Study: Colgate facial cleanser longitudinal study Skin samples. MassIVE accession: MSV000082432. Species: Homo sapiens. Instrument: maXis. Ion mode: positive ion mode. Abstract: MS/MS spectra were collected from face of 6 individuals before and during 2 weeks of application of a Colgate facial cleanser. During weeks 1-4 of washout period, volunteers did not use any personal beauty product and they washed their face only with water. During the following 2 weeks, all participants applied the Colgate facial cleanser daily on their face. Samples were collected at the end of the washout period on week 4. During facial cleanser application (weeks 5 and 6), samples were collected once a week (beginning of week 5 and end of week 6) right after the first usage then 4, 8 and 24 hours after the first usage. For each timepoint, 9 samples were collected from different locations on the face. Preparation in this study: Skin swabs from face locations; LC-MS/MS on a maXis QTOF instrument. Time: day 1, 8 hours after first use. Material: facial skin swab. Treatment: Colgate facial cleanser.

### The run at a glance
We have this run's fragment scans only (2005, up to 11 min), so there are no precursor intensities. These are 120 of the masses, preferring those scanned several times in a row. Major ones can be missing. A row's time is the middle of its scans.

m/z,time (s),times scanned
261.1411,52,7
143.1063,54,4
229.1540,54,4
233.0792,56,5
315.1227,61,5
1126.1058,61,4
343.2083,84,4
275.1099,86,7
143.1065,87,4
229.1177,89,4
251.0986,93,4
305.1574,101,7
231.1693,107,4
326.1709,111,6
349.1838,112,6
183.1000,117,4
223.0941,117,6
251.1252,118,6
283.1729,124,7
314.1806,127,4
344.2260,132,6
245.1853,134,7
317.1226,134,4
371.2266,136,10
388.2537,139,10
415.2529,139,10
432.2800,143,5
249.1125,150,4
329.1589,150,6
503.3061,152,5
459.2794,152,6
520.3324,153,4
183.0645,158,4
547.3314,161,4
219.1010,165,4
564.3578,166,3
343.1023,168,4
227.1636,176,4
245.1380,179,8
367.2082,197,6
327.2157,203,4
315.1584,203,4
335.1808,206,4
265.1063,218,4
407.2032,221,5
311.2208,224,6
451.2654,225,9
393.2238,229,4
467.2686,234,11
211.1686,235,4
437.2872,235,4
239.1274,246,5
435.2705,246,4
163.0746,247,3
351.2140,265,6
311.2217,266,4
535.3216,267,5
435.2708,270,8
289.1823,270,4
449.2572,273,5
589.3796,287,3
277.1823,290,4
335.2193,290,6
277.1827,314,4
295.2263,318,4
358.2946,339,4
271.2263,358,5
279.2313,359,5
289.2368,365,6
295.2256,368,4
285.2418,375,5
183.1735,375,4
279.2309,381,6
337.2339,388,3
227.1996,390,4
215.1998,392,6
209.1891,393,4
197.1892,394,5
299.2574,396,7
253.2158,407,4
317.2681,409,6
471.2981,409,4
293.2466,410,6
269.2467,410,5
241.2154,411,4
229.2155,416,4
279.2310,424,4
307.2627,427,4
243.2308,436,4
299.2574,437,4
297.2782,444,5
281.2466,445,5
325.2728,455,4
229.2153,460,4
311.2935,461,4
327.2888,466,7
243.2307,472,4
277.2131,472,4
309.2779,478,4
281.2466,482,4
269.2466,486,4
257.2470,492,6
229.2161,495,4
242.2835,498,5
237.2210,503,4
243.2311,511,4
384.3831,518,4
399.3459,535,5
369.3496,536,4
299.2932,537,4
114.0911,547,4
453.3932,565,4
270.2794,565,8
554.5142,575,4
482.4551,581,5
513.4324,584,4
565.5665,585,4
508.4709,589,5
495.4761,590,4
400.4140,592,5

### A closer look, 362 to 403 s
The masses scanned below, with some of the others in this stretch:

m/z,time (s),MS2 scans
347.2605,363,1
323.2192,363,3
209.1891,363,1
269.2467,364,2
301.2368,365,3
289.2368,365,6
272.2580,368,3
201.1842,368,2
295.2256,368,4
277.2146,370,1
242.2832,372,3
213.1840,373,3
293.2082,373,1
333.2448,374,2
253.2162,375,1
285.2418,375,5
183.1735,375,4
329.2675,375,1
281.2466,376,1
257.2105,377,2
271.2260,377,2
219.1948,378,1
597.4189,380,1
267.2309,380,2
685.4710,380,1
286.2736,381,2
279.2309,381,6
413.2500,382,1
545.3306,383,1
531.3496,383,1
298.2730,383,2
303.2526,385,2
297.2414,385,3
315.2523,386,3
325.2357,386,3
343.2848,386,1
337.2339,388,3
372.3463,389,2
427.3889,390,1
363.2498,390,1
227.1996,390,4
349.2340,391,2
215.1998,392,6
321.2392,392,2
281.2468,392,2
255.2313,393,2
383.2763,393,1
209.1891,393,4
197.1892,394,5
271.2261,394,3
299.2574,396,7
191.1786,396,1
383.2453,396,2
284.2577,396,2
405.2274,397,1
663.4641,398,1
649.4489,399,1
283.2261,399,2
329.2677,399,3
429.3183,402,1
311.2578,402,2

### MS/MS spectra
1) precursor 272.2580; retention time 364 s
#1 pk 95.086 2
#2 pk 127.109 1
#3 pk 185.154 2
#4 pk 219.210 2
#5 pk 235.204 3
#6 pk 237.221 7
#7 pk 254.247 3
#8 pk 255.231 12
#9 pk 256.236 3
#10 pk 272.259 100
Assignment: C16H34NO2+; most likely C16H33NO2 as [M+H]+. No structure assigned. A better scan would help confirm this. (p = 0.71).
Candidates for C16H33NO2 [M+H]+, with the chance of each:
  Myristoyl Ethanolamide, CCCCCCCCCCCCCC(=O)NCCO (0.13)
  none of these (0.87)
Assigned peaks:
  95.086 C7H11+
  185.154 C11H21O2+ loss of C5H13N
  219.210 C16H27+ loss of 2 H2O + NH3
  237.221 C16H29O+ loss of H2O + NH3
  254.247 C16H32NO+ loss of H2O
  255.231 C16H31O2+ loss of NH3
  272.259 C16H34NO2+ precursor

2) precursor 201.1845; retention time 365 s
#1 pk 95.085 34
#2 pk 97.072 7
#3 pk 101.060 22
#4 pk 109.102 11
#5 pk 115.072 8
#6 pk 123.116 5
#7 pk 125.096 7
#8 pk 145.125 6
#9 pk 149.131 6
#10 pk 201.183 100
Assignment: The ion is C12H25O2+. (p = 0.97).
Assigned peaks:
  95.085 C7H11+
  101.060 C5H9O2+ loss of C7H16
  123.116 C9H15+
  149.131 C11H17+
  201.183 C12H25O2+ precursor

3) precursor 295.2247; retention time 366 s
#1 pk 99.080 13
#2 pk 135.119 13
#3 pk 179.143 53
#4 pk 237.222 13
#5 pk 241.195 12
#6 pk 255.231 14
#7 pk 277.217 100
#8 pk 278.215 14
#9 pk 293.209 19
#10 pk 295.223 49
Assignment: C18H31O3+; most likely C18H30O3 as [M+H]+. No structure assigned. (p = 0.85).
Assigned peaks:
  99.080 C6H11O+ loss of C12H20O2
  179.143 C12H19O+ loss of C6H12O2
  237.222 C16H29O+ loss of C2H2O2
  241.195 C18H25+ loss of 3 H2O
  277.217 C18H29O2+ loss of H2O
  295.223 C18H31O3+ precursor

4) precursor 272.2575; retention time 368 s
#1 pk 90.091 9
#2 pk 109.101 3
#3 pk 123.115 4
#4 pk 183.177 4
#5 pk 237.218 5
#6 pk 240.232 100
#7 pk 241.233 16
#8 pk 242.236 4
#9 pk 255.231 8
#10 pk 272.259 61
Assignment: [M+H]+ of C16H33NO2; probably N-(3-methoxypropyl)dodecanamide, CCCCCCCCCCCC(=O)NCCCOC or a near isomer. (p = 0.76).
Assigned peaks:
  90.091 C4H12NO+ loss of C12H22O
  240.232 C15H30NO+ loss of CH4O
  255.231 C16H31O2+ loss of NH3
  272.259 C16H34NO2+ precursor

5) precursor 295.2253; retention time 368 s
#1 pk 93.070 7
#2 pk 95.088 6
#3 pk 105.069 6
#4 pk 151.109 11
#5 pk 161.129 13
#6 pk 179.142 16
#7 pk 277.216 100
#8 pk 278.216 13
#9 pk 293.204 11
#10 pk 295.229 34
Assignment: C18H31O3+; most likely C18H30O3 as [M+H]+. No structure assigned. (p = 0.89).
Assigned peaks:
  93.070 C7H9+
  105.069 C8H9+ loss of C10H22O3
  179.142 C12H19O+ loss of C6H12O2
  277.216 C18H29O2+ loss of H2O
  295.229 C18H31O3+ precursor

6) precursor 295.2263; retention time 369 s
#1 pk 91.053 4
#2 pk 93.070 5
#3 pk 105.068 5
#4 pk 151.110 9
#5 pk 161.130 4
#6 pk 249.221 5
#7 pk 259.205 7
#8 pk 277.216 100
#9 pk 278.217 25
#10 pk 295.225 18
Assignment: C18H31O3+; most likely C18H30O3 as [M+H]+. No structure assigned. (p = 0.84).
Assigned peaks:
  93.070 C7H9+
  249.221 C17H29O+ loss of CH2O2
  259.205 C18H27O+ loss of 2 H2O
  277.216 C18H29O2+ loss of H2O
  295.225 C18H31O3+ precursor

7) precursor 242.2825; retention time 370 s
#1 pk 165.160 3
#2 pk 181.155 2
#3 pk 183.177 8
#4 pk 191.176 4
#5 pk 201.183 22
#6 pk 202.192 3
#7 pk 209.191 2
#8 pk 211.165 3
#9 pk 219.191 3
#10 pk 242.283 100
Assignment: Best ion formula, uncertain: C16H36N+. A better scan would help confirm this.

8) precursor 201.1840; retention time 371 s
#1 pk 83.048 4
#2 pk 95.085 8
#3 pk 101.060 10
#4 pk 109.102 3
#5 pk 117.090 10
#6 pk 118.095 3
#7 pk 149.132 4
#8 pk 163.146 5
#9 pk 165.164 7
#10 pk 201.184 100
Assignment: C12H25O2+; most likely C12H24O2 as [M+H]+. No structure assigned. A better scan would help confirm this. (p = 0.93).
Assigned peaks:
  83.048 C5H7O+
  95.085 C7H11+
  101.060 C5H9O2+ loss of C7H16
  109.102 C8H13+
  117.090 C6H13O2+ loss of C6H12
  149.132 C11H17+
  165.164 C12H21+ loss of 2 H2O
  201.184 C12H25O2+ precursor

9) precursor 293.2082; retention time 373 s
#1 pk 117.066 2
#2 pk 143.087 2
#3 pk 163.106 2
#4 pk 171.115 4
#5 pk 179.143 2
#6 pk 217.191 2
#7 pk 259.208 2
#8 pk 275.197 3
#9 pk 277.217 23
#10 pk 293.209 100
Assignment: The ion is C16H30NaO3+. This ion alone may not settle the call.

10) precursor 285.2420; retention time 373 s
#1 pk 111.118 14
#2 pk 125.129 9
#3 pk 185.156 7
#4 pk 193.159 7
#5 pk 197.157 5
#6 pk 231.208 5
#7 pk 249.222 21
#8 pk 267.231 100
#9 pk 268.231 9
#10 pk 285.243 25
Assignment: C17H33O3+; most likely C17H32O3 as [M+H]+. No structure assigned. (p = 0.93).
Assigned peaks:
  231.208 C17H27+ loss of 3 H2O
  249.222 C17H29O+ loss of 2 H2O
  267.231 C17H31O2+ loss of H2O
  285.243 C17H33O3+ precursor

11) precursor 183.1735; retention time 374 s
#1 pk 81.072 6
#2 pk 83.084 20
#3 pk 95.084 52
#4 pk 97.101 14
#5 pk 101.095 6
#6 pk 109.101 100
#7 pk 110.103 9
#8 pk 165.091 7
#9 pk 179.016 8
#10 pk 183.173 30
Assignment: The ion is C12H23O+. (p = 1.00).
Assigned peaks:
  83.084 C6H11+ loss of C6H12O
  95.084 C7H11+ loss of C5H12O
  97.101 C7H13+ loss of C5H10O
  101.095 C6H13O+ loss of C6H10
  109.101 C8H13+ loss of C4H10O
  183.173 C12H23O+ precursor

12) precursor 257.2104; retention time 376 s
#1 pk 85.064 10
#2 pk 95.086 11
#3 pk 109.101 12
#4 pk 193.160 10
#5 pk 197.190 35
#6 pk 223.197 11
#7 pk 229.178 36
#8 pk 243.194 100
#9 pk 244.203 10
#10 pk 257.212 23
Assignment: The ion is C15H29O3+. (p = 0.96).
Assigned peaks:
  85.064 C5H9O+ loss of C10H20O2
  95.086 C7H11+ loss of C8H18O3
  109.101 C8H13+ loss of C7H16O3
  197.190 C13H25O+ loss of C2H4O2
  229.178 C13H25O3+ loss of C2H4
  243.194 C14H27O3+ loss of CH2
  257.212 C15H29O3+ precursor

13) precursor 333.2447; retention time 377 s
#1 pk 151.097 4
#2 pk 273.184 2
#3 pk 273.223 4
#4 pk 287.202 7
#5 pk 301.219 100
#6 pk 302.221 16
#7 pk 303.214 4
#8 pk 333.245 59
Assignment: C18H37O3S+; most likely C18H36O3S as [M+H]+. No structure assigned. A better scan would help confirm this. (p = 0.78).
Assigned peaks:
  273.223 C16H33OS+ loss of C2H4O2
  287.202 C16H31O2S+ loss of C2H6O
  301.219 C17H33O2S+ loss of CH4O
  333.245 C18H37O3S+ precursor

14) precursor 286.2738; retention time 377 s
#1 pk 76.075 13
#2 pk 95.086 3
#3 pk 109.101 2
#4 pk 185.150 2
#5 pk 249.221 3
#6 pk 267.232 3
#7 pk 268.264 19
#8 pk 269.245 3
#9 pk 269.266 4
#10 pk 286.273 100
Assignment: C17H36NO2+; most likely C17H35NO2 as [M+H]+. No structure assigned. (p = 0.99).
Candidates for C17H35NO2 [M+H]+, with the chance of each:
  N-(2-hydroxypropyl)tetradecanamide, CCCCCCCCCCCCCC(=O)NCC(C)O (0.38)
  none of these (0.62)
Assigned peaks:
  76.075 C3H10NO+
  95.086 C7H11+
  109.101 C8H13+
  268.264 C17H34NO+ loss of H2O
  269.245 C17H33O2+ loss of NH3
  286.273 C17H36NO2+ precursor

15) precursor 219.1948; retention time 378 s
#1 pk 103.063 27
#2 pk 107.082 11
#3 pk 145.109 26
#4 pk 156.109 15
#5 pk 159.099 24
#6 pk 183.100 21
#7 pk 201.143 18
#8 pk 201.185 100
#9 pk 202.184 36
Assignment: C12H27O3+; most likely C12H26O3 as [M+H]+. No structure assigned. Much of the strong signal is not assigned to this ion.

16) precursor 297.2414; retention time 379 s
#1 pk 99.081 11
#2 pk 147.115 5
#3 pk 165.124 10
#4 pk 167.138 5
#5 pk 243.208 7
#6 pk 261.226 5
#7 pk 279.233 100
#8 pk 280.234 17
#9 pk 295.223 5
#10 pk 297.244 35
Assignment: C18H33O3+; most likely C18H32O3 as [M+H]+. No structure assigned. (p = 0.85).
Assigned peaks:
  99.081 C6H11O+ loss of C12H22O2
  243.208 C18H27+ loss of 3 H2O
  279.233 C18H31O2+ loss of H2O
  297.244 C18H33O3+ precursor

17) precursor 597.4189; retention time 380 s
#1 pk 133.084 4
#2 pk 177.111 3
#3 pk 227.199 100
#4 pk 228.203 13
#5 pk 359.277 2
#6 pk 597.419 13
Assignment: [M+H]+ of C30H60O11; probably CCCCCCCCCCCC(=O)OCCOCCOCCOCCOCCOCCOCCOCCOCCO or a near isomer. (p = 0.70).
Assigned peaks:
  133.084 C6H13O3+
  227.199 C14H27O2+
  597.419 C30H61O11+ precursor

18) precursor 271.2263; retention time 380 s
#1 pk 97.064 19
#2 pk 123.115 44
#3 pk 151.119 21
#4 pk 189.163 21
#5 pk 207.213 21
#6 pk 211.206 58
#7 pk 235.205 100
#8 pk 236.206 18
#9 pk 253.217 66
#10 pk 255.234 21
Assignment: The ion is C16H31O3+. (p = 0.95).
Assigned peaks:
  97.064 C6H9O+ loss of C10H22O2
  123.115 C9H15+ loss of C7H16O3
  189.163 C14H21+
  211.206 C14H27O+ loss of C2H4O2
  235.205 C16H27O+ loss of 2 H2O
  253.217 C16H29O2+ loss of H2O

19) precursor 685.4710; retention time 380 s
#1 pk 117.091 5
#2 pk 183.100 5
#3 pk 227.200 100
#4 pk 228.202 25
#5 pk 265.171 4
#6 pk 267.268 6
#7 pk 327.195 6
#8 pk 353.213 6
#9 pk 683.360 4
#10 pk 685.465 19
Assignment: Best ion formula, uncertain: C34H69O13+. (p = 0.52).
Candidates for C34H68O13 [M+H]+, with the chance of each:
  CCCCCCCCCCCC(=O)OCCOCCOCCOCCOCCOCCOCCOCCOCCOCCOCCO (0.20)
  none of these (0.80)
Assigned peaks:
  117.091 C6H13O2+
  183.100 C10H15O3+
  227.200 C14H27O2+
  267.268 C18H35O+
  327.195 C21H27O3+
  353.213 C23H29O3+
  685.465 C34H69O13+ precursor

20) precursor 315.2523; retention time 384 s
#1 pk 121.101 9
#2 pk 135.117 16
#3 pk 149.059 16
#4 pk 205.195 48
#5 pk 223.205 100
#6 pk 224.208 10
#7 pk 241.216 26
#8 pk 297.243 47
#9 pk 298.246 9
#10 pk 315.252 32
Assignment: C18H35O4+; most likely C18H34O4 as [M+H]+. No structure assigned. (p = 0.94).
Assigned peaks:
  121.101 C9H13+
  135.117 C10H15+
  205.195 C15H25+
  223.205 C15H27O+ loss of C3H8O3
  241.216 C15H29O2+ loss of C3H6O2
  297.243 C18H33O3+ loss of H2O
  315.252 C18H35O4+ precursor

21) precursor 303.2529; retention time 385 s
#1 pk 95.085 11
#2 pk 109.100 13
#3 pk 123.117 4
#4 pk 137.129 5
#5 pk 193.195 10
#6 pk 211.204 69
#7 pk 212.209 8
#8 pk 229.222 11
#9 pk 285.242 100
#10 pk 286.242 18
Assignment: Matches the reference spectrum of MG 14:0: C17H34O4, ion [M+H]+.
Assigned peaks:
  95.085 C7H11+
  109.100 C8H13+
  123.117 C9H15+
  193.195 C14H25+
  211.204 C14H27O+ loss of C3H8O3
  285.242 C17H33O3+ loss of H2O

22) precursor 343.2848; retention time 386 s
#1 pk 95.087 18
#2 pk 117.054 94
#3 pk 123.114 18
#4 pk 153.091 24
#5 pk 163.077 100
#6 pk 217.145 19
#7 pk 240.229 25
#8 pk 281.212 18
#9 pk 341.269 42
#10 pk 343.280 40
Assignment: Best ion formula, uncertain: C20H39O4+. A better scan would help confirm this.

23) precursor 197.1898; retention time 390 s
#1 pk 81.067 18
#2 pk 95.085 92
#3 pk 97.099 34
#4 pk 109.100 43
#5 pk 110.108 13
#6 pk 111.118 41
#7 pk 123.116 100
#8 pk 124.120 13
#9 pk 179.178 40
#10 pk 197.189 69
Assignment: The ion is C13H25O+. (p = 0.92).
Assigned peaks:
  95.085 C7H11+ loss of C6H14O
  109.100 C8H13+ loss of C5H12O
  123.116 C9H15+ loss of C4H10O
  179.178 C13H23+ loss of H2O
  197.189 C13H25O+ precursor

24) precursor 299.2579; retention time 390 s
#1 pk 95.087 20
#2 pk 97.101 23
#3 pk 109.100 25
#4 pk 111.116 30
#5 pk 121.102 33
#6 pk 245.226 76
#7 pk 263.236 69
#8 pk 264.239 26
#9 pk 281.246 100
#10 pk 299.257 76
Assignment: The ion is C18H35O3+. (p = 1.00).
Candidates for C18H34O3 [M+H]+, with the chance of each:
  FA 18:1+1O, CCCCCCCCC1OC1CCCCCCCC(=O)O (0.09)
  none of these (0.91)
Assigned peaks:
  97.101 C7H13+
  109.100 C8H13+ loss of C10H22O3
  111.116 C8H15+ loss of C10H20O3
  245.226 C18H29+ loss of 3 H2O
  263.236 C18H31O+ loss of 2 H2O
  281.246 C18H33O2+ loss of H2O
  299.257 C18H35O3+ precursor

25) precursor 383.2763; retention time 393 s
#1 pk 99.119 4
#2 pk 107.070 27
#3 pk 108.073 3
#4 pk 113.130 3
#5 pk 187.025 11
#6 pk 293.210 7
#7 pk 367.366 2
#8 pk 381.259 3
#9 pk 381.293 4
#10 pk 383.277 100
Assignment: Small ions: 107.070 C4H11O3+.

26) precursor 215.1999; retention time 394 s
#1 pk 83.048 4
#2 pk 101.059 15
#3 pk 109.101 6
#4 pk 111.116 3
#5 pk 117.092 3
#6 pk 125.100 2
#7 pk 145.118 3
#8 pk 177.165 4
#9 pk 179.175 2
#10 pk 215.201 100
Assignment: The ion is C13H27O2+. (p = 1.00).
Candidates for C13H26O2 [M+H]+, with the chance of each:
  Undecyl acetate, CCCCCCCCCCCOC(C)=O (0.24)
  Methyl laurate, CCCCCCCCCCCC(=O)OC (0.04)
  none of these (0.72)
Assigned peaks:
  83.048 C5H7O+
  101.059 C5H9O2+ loss of C8H18
  109.101 C8H13+
  111.116 C8H15+ loss of C5H12O2
  117.092 C6H13O2+ loss of C7H14
  215.201 C13H27O2+ precursor

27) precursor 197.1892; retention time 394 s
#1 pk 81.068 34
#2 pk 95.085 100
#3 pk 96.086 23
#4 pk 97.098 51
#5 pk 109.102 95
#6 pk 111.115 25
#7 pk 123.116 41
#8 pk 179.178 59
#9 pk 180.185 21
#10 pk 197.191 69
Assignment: The ion is C13H25O+. (p = 1.00).
Assigned peaks:
  95.085 C7H11+ loss of C6H14O
  109.102 C8H13+ loss of C5H12O
  123.116 C9H15+ loss of C4H10O
  179.178 C13H23+ loss of H2O
  197.191 C13H25O+ precursor

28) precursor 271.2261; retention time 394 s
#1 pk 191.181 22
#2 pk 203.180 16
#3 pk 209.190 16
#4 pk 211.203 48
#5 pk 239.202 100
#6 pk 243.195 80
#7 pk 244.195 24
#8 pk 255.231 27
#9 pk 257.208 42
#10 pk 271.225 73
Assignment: The ion is C16H31O3+. (p = 0.96).
Assigned peaks:
  203.180 C15H23+
  209.190 C14H25O+ loss of C2H6O2
  211.203 C14H27O+ loss of C2H4O2
  239.202 C15H27O2+ loss of CH4O
  243.195 C14H27O3+ loss of C2H4
  271.225 C16H31O3+ precursor

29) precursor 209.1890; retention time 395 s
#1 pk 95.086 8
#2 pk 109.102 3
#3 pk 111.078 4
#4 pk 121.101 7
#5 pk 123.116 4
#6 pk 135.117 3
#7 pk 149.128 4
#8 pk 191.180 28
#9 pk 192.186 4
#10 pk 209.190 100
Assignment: The ion is C14H25O+. (p = 1.00).
Assigned peaks:
  95.086 C7H11+ loss of C7H14O
  109.102 C8H13+ loss of C6H12O
  121.101 C9H13+ loss of C5H12O
  123.116 C9H15+ loss of C5H10O
  135.117 C10H15+ loss of C4H10O
  191.180 C14H23+ loss of H2O
  209.190 C14H25O+ precursor

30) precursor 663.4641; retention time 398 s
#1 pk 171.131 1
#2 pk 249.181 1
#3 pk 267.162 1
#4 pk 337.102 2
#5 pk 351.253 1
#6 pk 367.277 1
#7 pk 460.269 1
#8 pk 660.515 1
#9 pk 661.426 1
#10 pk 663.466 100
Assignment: Best ion formula, uncertain: C33H68NaO11+. This ion alone may not settle the call.

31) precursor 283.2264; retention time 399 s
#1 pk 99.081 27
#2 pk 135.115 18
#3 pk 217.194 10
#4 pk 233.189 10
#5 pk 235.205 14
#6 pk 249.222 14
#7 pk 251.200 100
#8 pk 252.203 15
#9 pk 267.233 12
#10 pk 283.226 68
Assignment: The ion is C17H31O3+. (p = 0.97).
Assigned peaks:
  99.081 C6H11O+ loss of C11H20O2
  135.115 C10H15+ loss of C7H16O3
  217.194 C16H25+
  233.189 C16H25O+
  235.205 C16H27O+ loss of CH4O2
  251.200 C16H27O2+ loss of CH4O
  283.226 C17H31O3+ precursor

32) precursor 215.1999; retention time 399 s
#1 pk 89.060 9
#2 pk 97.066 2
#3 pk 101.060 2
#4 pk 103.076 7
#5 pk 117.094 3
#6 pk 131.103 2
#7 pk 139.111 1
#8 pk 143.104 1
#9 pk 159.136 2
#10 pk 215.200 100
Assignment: C13H27O2+; most likely C13H26O2 as [M+H]+. No structure assigned. (p = 0.94).
Candidates for C13H26O2 [M+H]+, with the chance of each:
  Methyl laurate, CCCCCCCCCCCC(=O)OC (0.07)
  none of these (0.93)
Assigned peaks:
  97.066 C6H9O+
  101.060 C5H9O2+ loss of C8H18
  103.076 C5H11O2+ loss of C8H16
  159.136 C9H19O2+ loss of C4H8
  215.200 C13H27O2+ precursor

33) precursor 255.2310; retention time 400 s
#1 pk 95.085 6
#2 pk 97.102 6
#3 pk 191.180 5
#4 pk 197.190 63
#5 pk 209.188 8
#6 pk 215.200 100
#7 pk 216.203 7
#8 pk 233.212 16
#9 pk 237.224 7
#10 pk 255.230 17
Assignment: The ion is C16H31O2+. (p = 0.99).
Assigned peaks:
  95.085 C7H11+ loss of C9H20O2
  97.102 C7H13+ loss of C9H18O2
  191.180 C14H23+
  197.190 C13H25O+ loss of C3H6O
  209.188 C14H25O+ loss of C2H6O
  215.200 C13H27O2+ loss of C3H4
  255.230 C16H31O2+ precursor

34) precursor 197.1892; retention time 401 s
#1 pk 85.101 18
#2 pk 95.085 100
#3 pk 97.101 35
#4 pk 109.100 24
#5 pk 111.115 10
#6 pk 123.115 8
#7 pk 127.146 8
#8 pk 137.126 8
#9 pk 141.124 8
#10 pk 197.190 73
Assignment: Comes out with scan 32, and together they fit one molecule, C13H26O2, as [M+H]+ there and [M+H-H2O]+ here. That would make the ion C13H25O+.
Assigned peaks:
  85.101 C6H13+ loss of C7H12O
  95.085 C7H11+ loss of C6H14O
  97.101 C7H13+ loss of C6H12O
  109.100 C8H13+ loss of C5H12O
  111.115 C8H15+ loss of C5H10O
  197.190 C13H25O+ precursor

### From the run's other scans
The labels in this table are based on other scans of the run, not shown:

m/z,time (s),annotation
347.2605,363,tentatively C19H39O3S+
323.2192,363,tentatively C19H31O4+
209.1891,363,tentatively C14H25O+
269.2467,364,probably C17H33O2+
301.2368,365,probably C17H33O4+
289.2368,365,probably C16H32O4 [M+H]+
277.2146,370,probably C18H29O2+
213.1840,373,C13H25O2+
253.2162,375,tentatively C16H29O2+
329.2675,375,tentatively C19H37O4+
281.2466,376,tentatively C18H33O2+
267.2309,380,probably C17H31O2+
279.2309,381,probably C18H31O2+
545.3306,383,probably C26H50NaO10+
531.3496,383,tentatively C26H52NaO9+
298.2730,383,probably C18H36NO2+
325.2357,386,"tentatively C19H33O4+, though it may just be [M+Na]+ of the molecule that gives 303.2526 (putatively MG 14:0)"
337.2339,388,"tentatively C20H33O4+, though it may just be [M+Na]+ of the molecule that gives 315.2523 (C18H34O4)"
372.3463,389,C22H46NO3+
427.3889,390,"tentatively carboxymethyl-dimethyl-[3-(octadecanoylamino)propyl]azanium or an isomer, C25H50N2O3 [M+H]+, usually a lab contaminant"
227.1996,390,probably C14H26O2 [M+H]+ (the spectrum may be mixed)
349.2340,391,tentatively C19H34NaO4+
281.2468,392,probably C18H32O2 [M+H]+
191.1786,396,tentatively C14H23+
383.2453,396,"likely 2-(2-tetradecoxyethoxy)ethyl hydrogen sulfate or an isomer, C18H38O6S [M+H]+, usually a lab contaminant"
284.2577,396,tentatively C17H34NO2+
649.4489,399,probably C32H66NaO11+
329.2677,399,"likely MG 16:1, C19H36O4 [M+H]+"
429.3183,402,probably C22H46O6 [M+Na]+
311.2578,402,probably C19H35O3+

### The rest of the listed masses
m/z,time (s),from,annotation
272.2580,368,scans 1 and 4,"likely N-(3-methoxypropyl)dodecanamide or an isomer, C16H33NO2 [M+H]+"
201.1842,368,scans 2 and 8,probably C12H24O2 [M+H]+
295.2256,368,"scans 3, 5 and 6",probably C18H30O3 [M+H]+
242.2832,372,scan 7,tentatively C16H36N+
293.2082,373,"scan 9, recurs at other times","probably C16H30NaO3+ (perhaps background, or a peak's tail)"
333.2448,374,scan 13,probably C18H36O3S [M+H]+
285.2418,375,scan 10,probably C17H32O3 [M+H]+
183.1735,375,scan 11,C12H23O+
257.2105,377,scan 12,C15H29O3+
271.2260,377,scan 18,C16H31O3+
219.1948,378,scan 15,probably C12H26O3 [M+H]+ (the spectrum may be mixed)
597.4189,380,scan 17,"likely CCCCCCCCCCCC(=O)OCCOCCOCCOCCOCCOCCOCCOCCOCCO or an isomer, C30H60O11 [M+H]+, usually a lab contaminant"
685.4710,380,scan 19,tentatively C34H69O13+
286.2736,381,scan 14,probably C17H35NO2 [M+H]+
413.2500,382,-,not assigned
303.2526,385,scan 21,"putatively MG 14:0, C17H34O4 [M+H]+"
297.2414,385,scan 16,probably C18H32O3 [M+H]+
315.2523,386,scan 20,probably C18H34O4 [M+H]+
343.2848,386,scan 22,tentatively C20H39O4+
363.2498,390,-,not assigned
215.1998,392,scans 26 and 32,probably C13H26O2 [M+H]+
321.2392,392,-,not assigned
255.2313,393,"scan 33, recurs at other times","C16H31O2+ (perhaps background, or a peak's tail)"
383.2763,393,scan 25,not assigned
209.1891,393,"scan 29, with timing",probably [M+H-H2O]+ of the molecule that gives 227.1996 (C14H26O2)
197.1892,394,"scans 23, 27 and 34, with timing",probably [M+H-H2O]+ of the molecule that gives 215.1998 (C13H26O2)
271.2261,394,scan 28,C16H31O3+
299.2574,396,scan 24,C18H35O3+
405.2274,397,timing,"probably [M+Na]+ of the molecule that gives 383.2453 (C18H38O6S), usually a lab contaminant"
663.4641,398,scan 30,tentatively C33H68NaO11+
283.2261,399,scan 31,C17H31O3+

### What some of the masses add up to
- At 390 s, 2 masses probably come from one molecule, C14H26O2: 227.1996 [M+H]+ and 209.1891 [M+H-H2O]+.
- At 392 s, 2 masses probably come from one molecule, C13H26O2: 215.1998 [M+H]+ and 197.1892 [M+H-H2O]+.
- At 396 s, 2 masses probably come from one molecule, likely 2-(2-tetradecoxyethoxy)ethyl hydrogen sulfate or an isomer (C18H38O6S), usually a lab contaminant: 383.2453 [M+H]+ and 405.2274 [M+Na]+.